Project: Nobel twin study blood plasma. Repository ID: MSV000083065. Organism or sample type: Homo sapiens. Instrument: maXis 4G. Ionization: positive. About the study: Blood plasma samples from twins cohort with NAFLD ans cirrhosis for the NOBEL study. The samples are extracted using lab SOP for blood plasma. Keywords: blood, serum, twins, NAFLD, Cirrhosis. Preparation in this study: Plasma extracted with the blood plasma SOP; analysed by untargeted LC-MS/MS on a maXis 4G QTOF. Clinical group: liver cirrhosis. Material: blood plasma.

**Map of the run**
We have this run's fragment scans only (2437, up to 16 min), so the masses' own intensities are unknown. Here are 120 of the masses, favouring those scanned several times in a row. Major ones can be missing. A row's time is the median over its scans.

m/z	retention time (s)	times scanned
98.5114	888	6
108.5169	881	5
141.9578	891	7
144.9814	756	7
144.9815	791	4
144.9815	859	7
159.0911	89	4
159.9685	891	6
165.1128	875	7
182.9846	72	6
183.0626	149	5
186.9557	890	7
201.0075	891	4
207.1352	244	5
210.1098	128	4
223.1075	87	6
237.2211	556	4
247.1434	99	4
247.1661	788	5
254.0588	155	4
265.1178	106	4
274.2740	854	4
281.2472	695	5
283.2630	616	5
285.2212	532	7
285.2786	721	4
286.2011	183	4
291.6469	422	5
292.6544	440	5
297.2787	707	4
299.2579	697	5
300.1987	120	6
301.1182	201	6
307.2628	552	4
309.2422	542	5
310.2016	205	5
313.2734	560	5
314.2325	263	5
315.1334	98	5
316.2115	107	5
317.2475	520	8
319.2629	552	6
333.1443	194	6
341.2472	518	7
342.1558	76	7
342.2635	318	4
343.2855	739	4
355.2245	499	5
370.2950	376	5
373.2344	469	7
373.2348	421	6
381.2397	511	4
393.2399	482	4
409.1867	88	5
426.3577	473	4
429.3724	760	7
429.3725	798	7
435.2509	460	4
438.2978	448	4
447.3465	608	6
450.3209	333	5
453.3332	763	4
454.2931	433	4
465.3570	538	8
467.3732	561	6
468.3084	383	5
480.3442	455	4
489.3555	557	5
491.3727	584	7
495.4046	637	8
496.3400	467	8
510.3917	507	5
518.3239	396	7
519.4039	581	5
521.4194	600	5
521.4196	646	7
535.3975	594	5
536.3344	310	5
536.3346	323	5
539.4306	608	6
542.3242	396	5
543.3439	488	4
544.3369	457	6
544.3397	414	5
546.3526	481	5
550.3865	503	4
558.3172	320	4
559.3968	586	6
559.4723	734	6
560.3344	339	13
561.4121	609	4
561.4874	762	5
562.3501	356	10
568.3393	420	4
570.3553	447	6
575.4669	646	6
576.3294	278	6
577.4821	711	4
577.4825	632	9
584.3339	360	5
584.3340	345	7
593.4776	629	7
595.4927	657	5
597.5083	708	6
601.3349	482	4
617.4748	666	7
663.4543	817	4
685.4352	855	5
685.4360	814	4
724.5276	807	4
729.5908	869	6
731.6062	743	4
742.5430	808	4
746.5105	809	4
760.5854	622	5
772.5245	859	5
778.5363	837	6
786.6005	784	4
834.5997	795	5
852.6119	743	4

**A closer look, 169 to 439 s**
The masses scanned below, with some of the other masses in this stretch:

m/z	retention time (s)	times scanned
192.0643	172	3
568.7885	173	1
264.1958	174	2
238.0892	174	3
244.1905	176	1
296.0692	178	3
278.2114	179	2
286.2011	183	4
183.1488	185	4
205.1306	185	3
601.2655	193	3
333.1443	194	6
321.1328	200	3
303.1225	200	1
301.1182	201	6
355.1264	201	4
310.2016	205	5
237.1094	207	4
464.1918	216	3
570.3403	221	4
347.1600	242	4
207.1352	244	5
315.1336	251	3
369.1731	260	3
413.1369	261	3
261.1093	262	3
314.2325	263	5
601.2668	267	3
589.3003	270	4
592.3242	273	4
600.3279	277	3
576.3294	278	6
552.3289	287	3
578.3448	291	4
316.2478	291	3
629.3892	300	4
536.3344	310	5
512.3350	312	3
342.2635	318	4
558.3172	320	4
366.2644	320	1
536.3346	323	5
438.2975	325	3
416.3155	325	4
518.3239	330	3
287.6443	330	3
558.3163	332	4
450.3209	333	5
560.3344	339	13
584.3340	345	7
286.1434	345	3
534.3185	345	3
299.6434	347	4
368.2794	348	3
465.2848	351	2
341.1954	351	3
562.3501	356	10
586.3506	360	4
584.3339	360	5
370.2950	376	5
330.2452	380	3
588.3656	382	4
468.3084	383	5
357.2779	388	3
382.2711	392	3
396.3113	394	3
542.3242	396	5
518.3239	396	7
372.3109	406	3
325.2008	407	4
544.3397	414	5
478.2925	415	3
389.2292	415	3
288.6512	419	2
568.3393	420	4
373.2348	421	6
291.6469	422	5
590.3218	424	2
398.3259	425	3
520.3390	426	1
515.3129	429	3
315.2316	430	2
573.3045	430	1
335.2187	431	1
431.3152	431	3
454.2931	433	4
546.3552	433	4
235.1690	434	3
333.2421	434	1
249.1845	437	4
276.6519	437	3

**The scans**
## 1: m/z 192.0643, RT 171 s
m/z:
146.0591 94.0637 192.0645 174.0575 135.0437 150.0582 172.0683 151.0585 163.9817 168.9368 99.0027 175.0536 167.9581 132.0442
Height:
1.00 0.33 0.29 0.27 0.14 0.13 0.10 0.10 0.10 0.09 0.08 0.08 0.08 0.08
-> Ion C10H10NO3+, likely [M+H]+ of C10H9NO3; structure open. This scan alone may not settle the call. (p = 0.75).
Chance of each structure for C10H9NO3 [M+H]+:
- (2-oxo-2,3-dihydro-1H-indol-3-yl)acetic acid, O=C(O)CC1C(O)=Nc2ccccc21: 30%
- 2-oxo-1,2,3,4-tetrahydroquinoline-4-carboxylic acid, O=C(O)C1CC(O)=Nc2ccccc21: 3%
- something else: 67%
Assigned peaks:
- m/z 132.0442 C8H6NO+ loss of C2H4O2
- m/z 135.0437 C8H7O2+ loss of C2H3NO
- m/z 146.0591 C9H8NO+ loss of CH2O2
- m/z 192.0645 C10H10NO3+ (precursor)

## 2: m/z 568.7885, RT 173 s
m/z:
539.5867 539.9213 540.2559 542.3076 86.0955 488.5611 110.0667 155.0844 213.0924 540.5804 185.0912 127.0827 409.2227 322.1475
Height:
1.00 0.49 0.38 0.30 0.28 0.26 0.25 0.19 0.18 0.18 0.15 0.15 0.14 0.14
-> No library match. No confident formula. Fragments with one fitting formula: 155.0844 C12H11+, 86.0955 C5H12N+.

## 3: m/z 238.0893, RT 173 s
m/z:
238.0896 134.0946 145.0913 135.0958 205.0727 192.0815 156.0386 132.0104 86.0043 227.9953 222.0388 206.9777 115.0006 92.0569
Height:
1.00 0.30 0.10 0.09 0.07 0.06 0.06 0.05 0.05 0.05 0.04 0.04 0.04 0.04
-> The ion is C12H16NO2S+. This scan alone may not settle the call.

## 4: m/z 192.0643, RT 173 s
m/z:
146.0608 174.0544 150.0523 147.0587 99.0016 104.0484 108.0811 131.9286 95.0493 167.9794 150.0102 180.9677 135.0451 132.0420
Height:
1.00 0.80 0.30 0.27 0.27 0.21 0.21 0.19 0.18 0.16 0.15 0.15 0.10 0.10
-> The ion is C10H10NO3+. This scan alone may not settle the call.

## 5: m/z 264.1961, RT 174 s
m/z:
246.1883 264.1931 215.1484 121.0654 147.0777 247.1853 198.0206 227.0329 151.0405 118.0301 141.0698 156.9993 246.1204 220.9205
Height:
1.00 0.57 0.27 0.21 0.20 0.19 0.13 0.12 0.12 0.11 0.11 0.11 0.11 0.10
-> The ion is C16H26NO2+.

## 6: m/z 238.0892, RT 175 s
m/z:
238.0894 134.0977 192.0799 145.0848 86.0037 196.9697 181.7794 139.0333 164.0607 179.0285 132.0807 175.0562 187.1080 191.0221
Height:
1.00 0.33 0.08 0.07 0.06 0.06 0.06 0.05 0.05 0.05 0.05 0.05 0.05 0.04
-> The ion is C12H16NO2S+. This scan alone may not settle the call.

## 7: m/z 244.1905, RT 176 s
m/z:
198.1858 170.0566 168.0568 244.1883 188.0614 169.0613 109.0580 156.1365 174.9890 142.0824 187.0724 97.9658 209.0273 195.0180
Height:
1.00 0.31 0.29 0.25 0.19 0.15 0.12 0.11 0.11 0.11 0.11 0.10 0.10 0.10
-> Tentative composition C13H26NO3+. Some main peaks are unassigned, so the spectrum may be mixed.

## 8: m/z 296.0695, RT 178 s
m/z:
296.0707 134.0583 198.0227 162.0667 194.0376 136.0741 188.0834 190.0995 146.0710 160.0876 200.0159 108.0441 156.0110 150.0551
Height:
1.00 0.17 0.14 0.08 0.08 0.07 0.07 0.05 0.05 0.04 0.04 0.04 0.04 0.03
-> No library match. No confident formula. Fragments with one fitting formula: 108.0441 C6H6NO+.

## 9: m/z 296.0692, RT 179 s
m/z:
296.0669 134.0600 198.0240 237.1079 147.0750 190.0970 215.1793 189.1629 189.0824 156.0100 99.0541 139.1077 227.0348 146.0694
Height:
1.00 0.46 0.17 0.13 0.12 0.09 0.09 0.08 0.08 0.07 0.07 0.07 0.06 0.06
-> [M+H]+ of C12H13N3O4S, probably Acetyl-sulfamethoxazole, CC(=O)Nc1ccc(S(=O)(=O)Nc2cc(C)on2)cc1.

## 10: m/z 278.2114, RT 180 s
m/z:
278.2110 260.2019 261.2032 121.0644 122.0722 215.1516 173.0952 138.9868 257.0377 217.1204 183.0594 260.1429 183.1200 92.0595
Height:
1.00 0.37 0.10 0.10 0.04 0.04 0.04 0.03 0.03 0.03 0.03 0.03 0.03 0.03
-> The ion is C17H28NO2+.

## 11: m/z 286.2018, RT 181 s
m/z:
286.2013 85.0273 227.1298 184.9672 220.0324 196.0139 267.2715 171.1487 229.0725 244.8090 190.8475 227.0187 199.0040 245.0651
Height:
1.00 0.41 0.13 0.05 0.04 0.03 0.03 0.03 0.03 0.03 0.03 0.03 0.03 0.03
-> The ion is C15H28NO4+. (p = 0.98). Likely class: Fatty Acyls. This scan alone may not settle the call.
Assigned peaks:
- m/z 85.0273 C4H5O2+
- m/z 286.2013 C15H28NO4+ (precursor)

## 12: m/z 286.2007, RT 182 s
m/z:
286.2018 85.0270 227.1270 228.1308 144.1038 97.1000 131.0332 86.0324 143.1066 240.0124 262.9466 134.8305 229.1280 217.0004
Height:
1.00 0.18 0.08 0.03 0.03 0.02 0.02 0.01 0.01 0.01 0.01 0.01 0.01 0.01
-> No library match. No confident formula. Mass differences fit C3H9N to 227.1270. Fragments with one fitting formula: 143.1066 C8H15O2+.

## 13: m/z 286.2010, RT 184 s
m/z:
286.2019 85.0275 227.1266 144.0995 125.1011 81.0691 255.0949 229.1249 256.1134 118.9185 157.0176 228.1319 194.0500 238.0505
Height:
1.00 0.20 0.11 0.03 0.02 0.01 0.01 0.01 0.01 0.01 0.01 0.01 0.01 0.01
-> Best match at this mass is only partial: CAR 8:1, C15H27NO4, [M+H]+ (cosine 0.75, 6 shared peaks). Ranked ion formulas (unconfirmed): C15H28NO4+ 0.31. Mass differences fit C3H9N to 227.1266. Fragments with one fitting formula: 85.0275 C4H5O2+, 81.0691 C6H9+.

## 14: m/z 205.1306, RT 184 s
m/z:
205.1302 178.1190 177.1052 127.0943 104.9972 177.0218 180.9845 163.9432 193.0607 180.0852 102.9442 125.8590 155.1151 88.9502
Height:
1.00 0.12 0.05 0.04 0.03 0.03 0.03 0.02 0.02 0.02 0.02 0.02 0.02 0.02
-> The ion is C10H18N2NaO+. This scan alone may not settle the call.

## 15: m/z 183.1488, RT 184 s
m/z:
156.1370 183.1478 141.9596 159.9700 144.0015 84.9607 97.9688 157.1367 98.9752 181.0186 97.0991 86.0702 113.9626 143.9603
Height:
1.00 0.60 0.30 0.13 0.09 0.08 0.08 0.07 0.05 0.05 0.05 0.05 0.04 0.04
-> Ion C10H19N2O+, likely [M+H]+ of C10H18N2O; structure open. This scan alone may not settle the call. (p = 0.86).
Assigned peaks:
- m/z 156.1370 C9H18NO+ loss of HCN
- m/z 183.1478 C10H19N2O+ (precursor)

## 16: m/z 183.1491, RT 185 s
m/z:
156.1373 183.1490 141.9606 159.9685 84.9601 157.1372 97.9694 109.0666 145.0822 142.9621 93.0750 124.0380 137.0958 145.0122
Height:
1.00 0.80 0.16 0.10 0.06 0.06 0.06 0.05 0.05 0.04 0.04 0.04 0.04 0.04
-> Ion C10H19N2O+, likely [M+H]+ of C10H18N2O; structure open. This scan alone may not settle the call. (p = 0.86).
Assigned peaks:
- m/z 156.1373 C9H18NO+ loss of HCN
- m/z 183.1490 C10H19N2O+ (precursor)

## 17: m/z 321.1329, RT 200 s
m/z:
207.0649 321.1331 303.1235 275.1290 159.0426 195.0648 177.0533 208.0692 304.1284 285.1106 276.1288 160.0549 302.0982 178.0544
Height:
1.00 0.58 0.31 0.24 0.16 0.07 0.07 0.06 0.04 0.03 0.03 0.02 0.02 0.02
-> Putatively mycophenolic acid (C17H20O6, [M+H]+): COc1c(C)c2c(c(O)c1CC=C(C)CCC(=O)O)C(=O)OC2.
Assigned peaks:
- m/z 159.0426 C10H7O2+
- m/z 177.0533 C10H9O3+
- m/z 195.0648 C10H11O4+
- m/z 207.0649 C11H11O4+
- m/z 285.1106 C17H17O4+ loss of 2 H2O
- m/z 321.1331 C17H21O6+ (precursor)

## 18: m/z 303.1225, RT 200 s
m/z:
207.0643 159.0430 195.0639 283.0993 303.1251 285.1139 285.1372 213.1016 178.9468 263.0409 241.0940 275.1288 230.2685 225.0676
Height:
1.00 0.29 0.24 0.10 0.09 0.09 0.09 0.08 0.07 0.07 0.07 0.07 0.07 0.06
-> Appears at about the same time as scan 17, and the two masses fit one molecule, C17H20O6, as [M+H]+ there and [M+H-H2O]+ here. So this ion is probably C17H19O5+.
Assigned peaks:
- m/z 159.0430 C10H7O2+
- m/z 195.0639 C10H11O4+
- m/z 207.0643 C11H11O4+ loss of C6H8O

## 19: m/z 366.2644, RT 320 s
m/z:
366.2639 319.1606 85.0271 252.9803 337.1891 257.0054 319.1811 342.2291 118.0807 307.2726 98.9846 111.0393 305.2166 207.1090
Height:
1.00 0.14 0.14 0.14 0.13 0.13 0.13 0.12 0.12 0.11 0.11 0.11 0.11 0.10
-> Level 3: CAR 14:3 | C21H35NO4 | [M+H]+. Double-bond position and branching are not determined.
Assigned peaks:
- m/z 85.0271 C4H5O2+
- m/z 366.2639 C21H36NO4+ (precursor)

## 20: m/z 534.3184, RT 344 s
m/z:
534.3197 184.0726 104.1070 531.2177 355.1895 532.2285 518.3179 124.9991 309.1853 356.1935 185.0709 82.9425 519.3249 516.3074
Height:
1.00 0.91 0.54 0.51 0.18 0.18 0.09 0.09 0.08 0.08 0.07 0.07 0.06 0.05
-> Ion C26H49NO8P+, likely [M+H]+ of C26H48NO8P; structure open. (p = 0.93). Likely class: Glycerophospholipids.
Chance of each structure for C26H48NO8P [M+H]+:
- CCCc1oc(CCCCCCCCC(=O)OCC(O)COP(=O)([O-])OCC[N+](C)(C)C)c(C)c1C (in silico): 6%
- CCCc1oc(CCCCCCCCC(=O)OC(CO)COP(=O)([O-])OCC[N+](C)(C)C)c(C)c1C (in silico): 4%
- something else: 90%
Assigned peaks:
- m/z 104.1070 C5H14NO+
- m/z 124.9991 C2H6O4P+
- m/z 184.0726 C5H15NO4P+
- m/z 355.1895 C18H30NO4P+•
- m/z 516.3074 C26H47NO7P+ loss of H2O
- m/z 534.3197 C26H49NO8P+ (precursor)

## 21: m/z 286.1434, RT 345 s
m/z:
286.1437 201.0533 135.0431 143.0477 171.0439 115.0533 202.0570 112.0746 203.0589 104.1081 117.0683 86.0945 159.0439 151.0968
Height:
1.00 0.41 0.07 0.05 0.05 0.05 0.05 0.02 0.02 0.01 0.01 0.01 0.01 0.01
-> The ion is C17H20NO3+. (p = 1.00). Likely class: Benzodioxoles.
Assigned peaks:
- m/z 115.0533 C9H7+
- m/z 135.0431 C8H7O2+
- m/z 143.0477 C10H7O+
- m/z 171.0439 C11H7O2+
- m/z 201.0533 C12H9O3+ loss of C5H11N
- m/z 286.1437 C17H20NO3+ (precursor)

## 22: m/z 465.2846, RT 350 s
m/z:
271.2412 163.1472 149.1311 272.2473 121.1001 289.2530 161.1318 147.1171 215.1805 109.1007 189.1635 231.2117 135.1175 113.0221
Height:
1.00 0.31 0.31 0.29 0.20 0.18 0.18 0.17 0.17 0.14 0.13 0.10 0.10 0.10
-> The ion is C26H41O7+. (p = 0.99).
Assigned peaks:
- m/z 109.1007 C8H13+
- m/z 113.0221 C5H5O3+
- m/z 121.1001 C9H13+
- m/z 147.1171 C11H15+
- m/z 149.1311 C11H17+
- m/z 161.1318 C12H17+
- m/z 163.1472 C12H19+
- m/z 189.1635 C14H21+
- m/z 271.2412 C20H31+

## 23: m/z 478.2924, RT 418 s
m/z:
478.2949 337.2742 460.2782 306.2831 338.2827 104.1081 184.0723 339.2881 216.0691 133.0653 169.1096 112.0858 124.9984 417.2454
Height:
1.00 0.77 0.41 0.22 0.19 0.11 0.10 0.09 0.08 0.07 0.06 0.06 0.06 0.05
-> The ion is best explained as C23H45NO7P+.
Assigned peaks:
- m/z 124.9984 C2H6O4P+
- m/z 184.0723 C5H15NO4P+
- m/z 460.2782 C23H43NO6P+ loss of H2O
- m/z 478.2949 C23H45NO7P+ (precursor)

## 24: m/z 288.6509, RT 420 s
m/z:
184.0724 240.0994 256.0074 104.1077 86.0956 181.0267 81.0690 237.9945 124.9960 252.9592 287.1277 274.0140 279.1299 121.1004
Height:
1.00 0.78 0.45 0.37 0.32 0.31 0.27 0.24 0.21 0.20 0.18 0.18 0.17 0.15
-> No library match. No confident formula. Fragments with one fitting formula: 86.0956 C5H12N+, 81.0690 C6H9+.

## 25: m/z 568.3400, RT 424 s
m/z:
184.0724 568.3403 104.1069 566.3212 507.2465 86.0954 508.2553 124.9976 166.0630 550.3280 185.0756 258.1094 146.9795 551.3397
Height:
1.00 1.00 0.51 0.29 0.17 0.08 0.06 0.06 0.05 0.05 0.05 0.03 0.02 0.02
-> Lipid: LPC 22:6 (C30H50NO7P, [M+H]+).
Assigned peaks:
- m/z 86.0954 C5H12N+
- m/z 104.1069 C5H14NO+
- m/z 166.0630 C5H13NO3P+
- m/z 184.0724 C5H15NO4P+
- m/z 550.3280 C30H49NO6P+ loss of H2O
- m/z 568.3403 C30H51NO7P+ (precursor)

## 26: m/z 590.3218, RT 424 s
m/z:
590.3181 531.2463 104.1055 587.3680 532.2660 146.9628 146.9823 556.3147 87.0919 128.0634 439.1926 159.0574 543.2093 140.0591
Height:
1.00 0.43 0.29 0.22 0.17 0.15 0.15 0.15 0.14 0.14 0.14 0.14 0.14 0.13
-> Appears at about the same time as scan 25, and together they fit one molecule, C30H50NO7P, as [M+H]+ there and [M+Na]+ here. That would make the ion C30H50NNaO7P+.

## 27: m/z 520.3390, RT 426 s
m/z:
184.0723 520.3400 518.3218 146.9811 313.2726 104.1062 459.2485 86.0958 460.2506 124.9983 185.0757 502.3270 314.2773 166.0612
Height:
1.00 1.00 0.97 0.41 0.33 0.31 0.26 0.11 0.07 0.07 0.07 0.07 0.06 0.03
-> Tentatively the lipid LPC 18:2 (C26H50NO7P, [M+H]+). (p = 0.53).
Assigned peaks:
- m/z 86.0958 C5H12N+
- m/z 104.1062 C5H14NO+
- m/z 124.9983 C2H6O4P+
- m/z 184.0723 C5H15NO4P+
- m/z 313.2726 C19H37O3+
- m/z 502.3270 C26H49NO6P+ loss of H2O
- m/z 520.3400 C26H51NO7P+ (precursor)

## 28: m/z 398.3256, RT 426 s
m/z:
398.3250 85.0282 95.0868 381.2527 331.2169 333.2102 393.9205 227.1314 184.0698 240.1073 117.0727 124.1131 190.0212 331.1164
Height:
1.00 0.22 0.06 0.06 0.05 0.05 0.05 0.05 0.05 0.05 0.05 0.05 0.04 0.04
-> Tentative composition C23H44NO4+.

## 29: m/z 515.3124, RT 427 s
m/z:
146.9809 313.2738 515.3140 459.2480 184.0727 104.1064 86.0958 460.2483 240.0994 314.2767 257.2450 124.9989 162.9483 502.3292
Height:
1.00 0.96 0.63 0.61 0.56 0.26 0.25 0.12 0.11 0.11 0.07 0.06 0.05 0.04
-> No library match. No confident formula. Mass differences fit C4H8 to 459.2480. Fragments with one fitting formula: 104.1064 C5H14NO+, 86.0958 C5H12N+.

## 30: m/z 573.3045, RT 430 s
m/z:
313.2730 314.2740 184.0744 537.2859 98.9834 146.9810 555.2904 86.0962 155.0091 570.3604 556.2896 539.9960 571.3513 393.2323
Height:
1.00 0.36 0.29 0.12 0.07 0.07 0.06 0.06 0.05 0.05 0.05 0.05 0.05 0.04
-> Tentatively the lipid LPI 16:0 (C25H49O12P, [M+H]+). This scan alone may not settle the call. (p = 0.54).
Assigned peaks:
- m/z 98.9834 H4O4P+
- m/z 155.0091 C3H8O5P+
- m/z 313.2730 C19H37O3+
- m/z 555.2904 C25H48O11P+ loss of H2O

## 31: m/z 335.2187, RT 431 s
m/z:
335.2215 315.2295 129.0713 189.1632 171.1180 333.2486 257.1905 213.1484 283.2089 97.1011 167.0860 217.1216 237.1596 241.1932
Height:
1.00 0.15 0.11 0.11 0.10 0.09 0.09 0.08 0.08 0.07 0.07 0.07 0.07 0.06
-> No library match. No confident formula. Fragments with one fitting formula: 97.1011 C7H13+.

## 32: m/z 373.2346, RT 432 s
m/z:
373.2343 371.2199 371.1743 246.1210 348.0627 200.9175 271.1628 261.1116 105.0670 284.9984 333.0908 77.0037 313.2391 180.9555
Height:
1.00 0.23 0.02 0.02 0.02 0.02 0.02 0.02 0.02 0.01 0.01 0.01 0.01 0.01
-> Tentative composition C21H34NaO4+. This scan alone may not settle the call.

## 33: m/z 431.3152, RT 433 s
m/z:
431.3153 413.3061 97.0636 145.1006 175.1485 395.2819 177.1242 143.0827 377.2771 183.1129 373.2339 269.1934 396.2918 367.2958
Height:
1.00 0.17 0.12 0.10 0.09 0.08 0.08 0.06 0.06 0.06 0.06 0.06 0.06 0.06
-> Tentative composition C27H43O4+.

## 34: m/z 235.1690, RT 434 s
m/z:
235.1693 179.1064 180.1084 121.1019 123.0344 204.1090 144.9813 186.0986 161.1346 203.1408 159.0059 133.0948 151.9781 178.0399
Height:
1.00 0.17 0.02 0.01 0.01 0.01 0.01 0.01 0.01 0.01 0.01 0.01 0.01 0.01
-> Tentative composition C15H23O2+. (p = 0.90).
Assigned peaks:
- m/z 179.1064 C11H15O2+ loss of C4H8
- m/z 235.1693 C15H23O2+ (precursor)

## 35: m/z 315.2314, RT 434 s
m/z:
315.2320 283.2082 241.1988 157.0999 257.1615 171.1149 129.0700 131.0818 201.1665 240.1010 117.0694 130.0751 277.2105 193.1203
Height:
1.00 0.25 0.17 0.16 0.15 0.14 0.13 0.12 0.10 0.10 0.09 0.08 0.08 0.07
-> Tentative composition C21H31O2+.

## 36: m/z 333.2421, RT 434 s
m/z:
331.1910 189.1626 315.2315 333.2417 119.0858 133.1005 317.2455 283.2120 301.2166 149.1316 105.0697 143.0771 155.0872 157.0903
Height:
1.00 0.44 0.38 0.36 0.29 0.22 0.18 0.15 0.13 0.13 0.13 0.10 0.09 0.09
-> The ion is C21H33O3+. (p = 0.99).
Chance of each structure for C21H32O3 [M+H]+:
- oxymetholone, CC12CC(=CO)C(=O)CC1CCC1C2CCC2(C)C1CCC2(C)O: 12%
- CC1OC2C(=O)C3C(CCC4CC(O)CCC43C)C3CCC1C23C: 9%
- CC12CC3OC3CC1CCC1C2CCC2(C)C1CCC21OCCO1: 4%
- something else: 75%
Assigned peaks:
- m/z 105.0697 C8H9+
- m/z 119.0858 C9H11+
- m/z 133.1005 C10H13+
- m/z 149.1316 C11H17+
- m/z 189.1626 C14H21+
- m/z 315.2315 C21H31O2+ loss of H2O
- m/z 333.2417 C21H33O3+ (precursor)

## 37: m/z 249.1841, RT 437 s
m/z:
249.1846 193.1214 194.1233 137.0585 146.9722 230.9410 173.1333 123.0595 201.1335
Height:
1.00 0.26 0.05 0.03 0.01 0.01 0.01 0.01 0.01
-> [M+H]+ of C16H24O2, probably 3',5'-Bis(tert-butyl)-4'-hydroxyacetophenone, CC(=O)c1cc(C(C)(C)C)c(O)c(C(C)(C)C)c1. (p = 0.76).
Chance of each structure for C16H24O2 [M+H]+:
- 3',5'-Bis(tert-butyl)-4'-hydroxyacetophenone, CC(=O)c1cc(C(C)(C)C)c(O)c(C(C)(C)C)c1: 76%
- 1-(3,5-dibutyl-4-hydroxyphenyl)ethanone, CCCCc1cc(C(C)=O)cc(CCCC)c1O: 4%
- something else: 20%
Assigned peaks:
- m/z 137.0585 C8H9O2+
- m/z 193.1214 C12H17O2+ loss of C4H8
- m/z 249.1846 C16H25O2+ (precursor)

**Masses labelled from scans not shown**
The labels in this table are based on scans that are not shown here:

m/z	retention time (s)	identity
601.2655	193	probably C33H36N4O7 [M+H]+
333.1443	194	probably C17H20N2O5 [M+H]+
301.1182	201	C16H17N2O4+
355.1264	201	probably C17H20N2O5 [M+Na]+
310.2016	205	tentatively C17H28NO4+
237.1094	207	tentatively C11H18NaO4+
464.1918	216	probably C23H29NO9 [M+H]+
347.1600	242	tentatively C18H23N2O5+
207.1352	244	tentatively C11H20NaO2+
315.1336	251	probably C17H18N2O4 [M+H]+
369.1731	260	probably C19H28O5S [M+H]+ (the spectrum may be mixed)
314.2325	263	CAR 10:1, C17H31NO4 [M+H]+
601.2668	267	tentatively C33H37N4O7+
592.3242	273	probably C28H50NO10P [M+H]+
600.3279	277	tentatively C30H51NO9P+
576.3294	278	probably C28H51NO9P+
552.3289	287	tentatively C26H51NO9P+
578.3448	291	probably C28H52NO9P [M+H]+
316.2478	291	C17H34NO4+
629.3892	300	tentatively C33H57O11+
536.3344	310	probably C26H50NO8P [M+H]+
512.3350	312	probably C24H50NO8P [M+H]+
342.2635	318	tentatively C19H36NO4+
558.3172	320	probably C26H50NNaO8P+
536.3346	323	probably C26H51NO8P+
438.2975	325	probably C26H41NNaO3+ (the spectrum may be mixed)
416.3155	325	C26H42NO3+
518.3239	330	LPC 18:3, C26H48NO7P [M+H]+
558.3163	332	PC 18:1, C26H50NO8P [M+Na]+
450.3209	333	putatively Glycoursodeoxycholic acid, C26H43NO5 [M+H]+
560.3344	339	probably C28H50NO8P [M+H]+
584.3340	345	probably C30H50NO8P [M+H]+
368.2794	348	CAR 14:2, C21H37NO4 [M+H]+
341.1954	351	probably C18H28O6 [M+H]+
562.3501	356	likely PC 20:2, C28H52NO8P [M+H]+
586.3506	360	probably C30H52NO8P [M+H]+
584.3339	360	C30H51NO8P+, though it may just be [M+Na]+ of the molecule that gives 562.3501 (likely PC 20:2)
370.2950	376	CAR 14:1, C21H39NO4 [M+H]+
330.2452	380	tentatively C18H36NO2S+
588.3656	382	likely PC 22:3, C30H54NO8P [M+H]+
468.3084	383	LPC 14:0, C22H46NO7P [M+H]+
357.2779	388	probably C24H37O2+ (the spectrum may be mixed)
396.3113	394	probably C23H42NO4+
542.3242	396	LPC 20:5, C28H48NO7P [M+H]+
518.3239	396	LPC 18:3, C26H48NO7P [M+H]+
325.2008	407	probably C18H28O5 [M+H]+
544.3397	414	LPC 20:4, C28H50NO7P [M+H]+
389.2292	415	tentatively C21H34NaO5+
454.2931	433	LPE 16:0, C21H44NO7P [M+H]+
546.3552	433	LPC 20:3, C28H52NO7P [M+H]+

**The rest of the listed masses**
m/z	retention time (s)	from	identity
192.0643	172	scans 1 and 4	probably C10H9NO3 [M+H]+
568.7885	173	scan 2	unlabelled
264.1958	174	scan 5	probably C16H26NO2+
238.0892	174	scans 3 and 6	probably C12H16NO2S+
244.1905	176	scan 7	tentatively C13H26NO3+ (the spectrum may be mixed)
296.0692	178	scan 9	likely Acetyl-sulfamethoxazole, C12H13N3O4S [M+H]+
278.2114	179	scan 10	probably C17H28NO2+
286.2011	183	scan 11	probably C15H28NO4+
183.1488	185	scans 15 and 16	probably C10H18N2O [M+H]+
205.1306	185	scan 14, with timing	probably [M+Na]+ of the molecule that gives 183.1488 (C10H18N2O)
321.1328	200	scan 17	putatively mycophenolic acid, C17H20O6 [M+H]+
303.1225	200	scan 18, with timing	probably [M+H-H2O]+ of the molecule that gives 321.1328 (putatively mycophenolic acid)
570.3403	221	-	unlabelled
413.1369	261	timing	probably [M+2Na-H]+ of the molecule that gives 369.1731 (C19H28O5S)
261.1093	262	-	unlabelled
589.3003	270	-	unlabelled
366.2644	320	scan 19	CAR 14:3, C21H35NO4 [M+H]+
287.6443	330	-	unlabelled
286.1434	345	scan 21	C17H20NO3+
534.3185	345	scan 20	probably C26H48NO8P [M+H]+
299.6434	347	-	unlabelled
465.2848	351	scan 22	C26H41O7+
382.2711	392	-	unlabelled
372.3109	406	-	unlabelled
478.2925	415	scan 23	C23H45NO7P+
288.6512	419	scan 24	unlabelled
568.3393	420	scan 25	LPC 22:6, C30H50NO7P [M+H]+
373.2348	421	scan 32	tentatively C21H34NaO4+
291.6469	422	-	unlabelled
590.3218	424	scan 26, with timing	probably [M+Na]+ of the molecule that gives 568.3393 (LPC 22:6)
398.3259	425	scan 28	tentatively C23H44NO4+
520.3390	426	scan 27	tentatively LPC 18:2, C26H50NO7P [M+H]+
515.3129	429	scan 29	unlabelled
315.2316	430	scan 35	tentatively C21H31O2+
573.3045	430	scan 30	tentatively LPI 16:0, C25H49O12P [M+H]+
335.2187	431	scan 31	unlabelled
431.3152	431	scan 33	tentatively C27H43O4+
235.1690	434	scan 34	tentatively C15H23O2+
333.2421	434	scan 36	C21H33O3+
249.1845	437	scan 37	likely 3',5'-Bis(tert-butyl)-4'-hydroxyacetophenone, C16H24O2 [M+H]+, usually a lab contaminant
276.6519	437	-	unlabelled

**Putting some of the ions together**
- At 185 s, 2 masses probably come from one molecule, C10H18N2O: 183.1488 [M+H]+ and 205.1306 [M+Na]+.
- At 200 s, 2 masses probably come from one molecule, putatively mycophenolic acid (C17H20O6): 321.1328 [M+H]+ and 303.1225 [M+H-H2O]+.
- At 260 s, 2 masses probably come from one molecule, C19H28O5S: 369.1731 [M+H]+ and 413.1369 [M+2Na-H]+.
- At 420 s, 2 masses probably come from one molecule, LPC 22:6 (C30H50NO7P): 568.3393 [M+H]+ and 590.3218 [M+Na]+.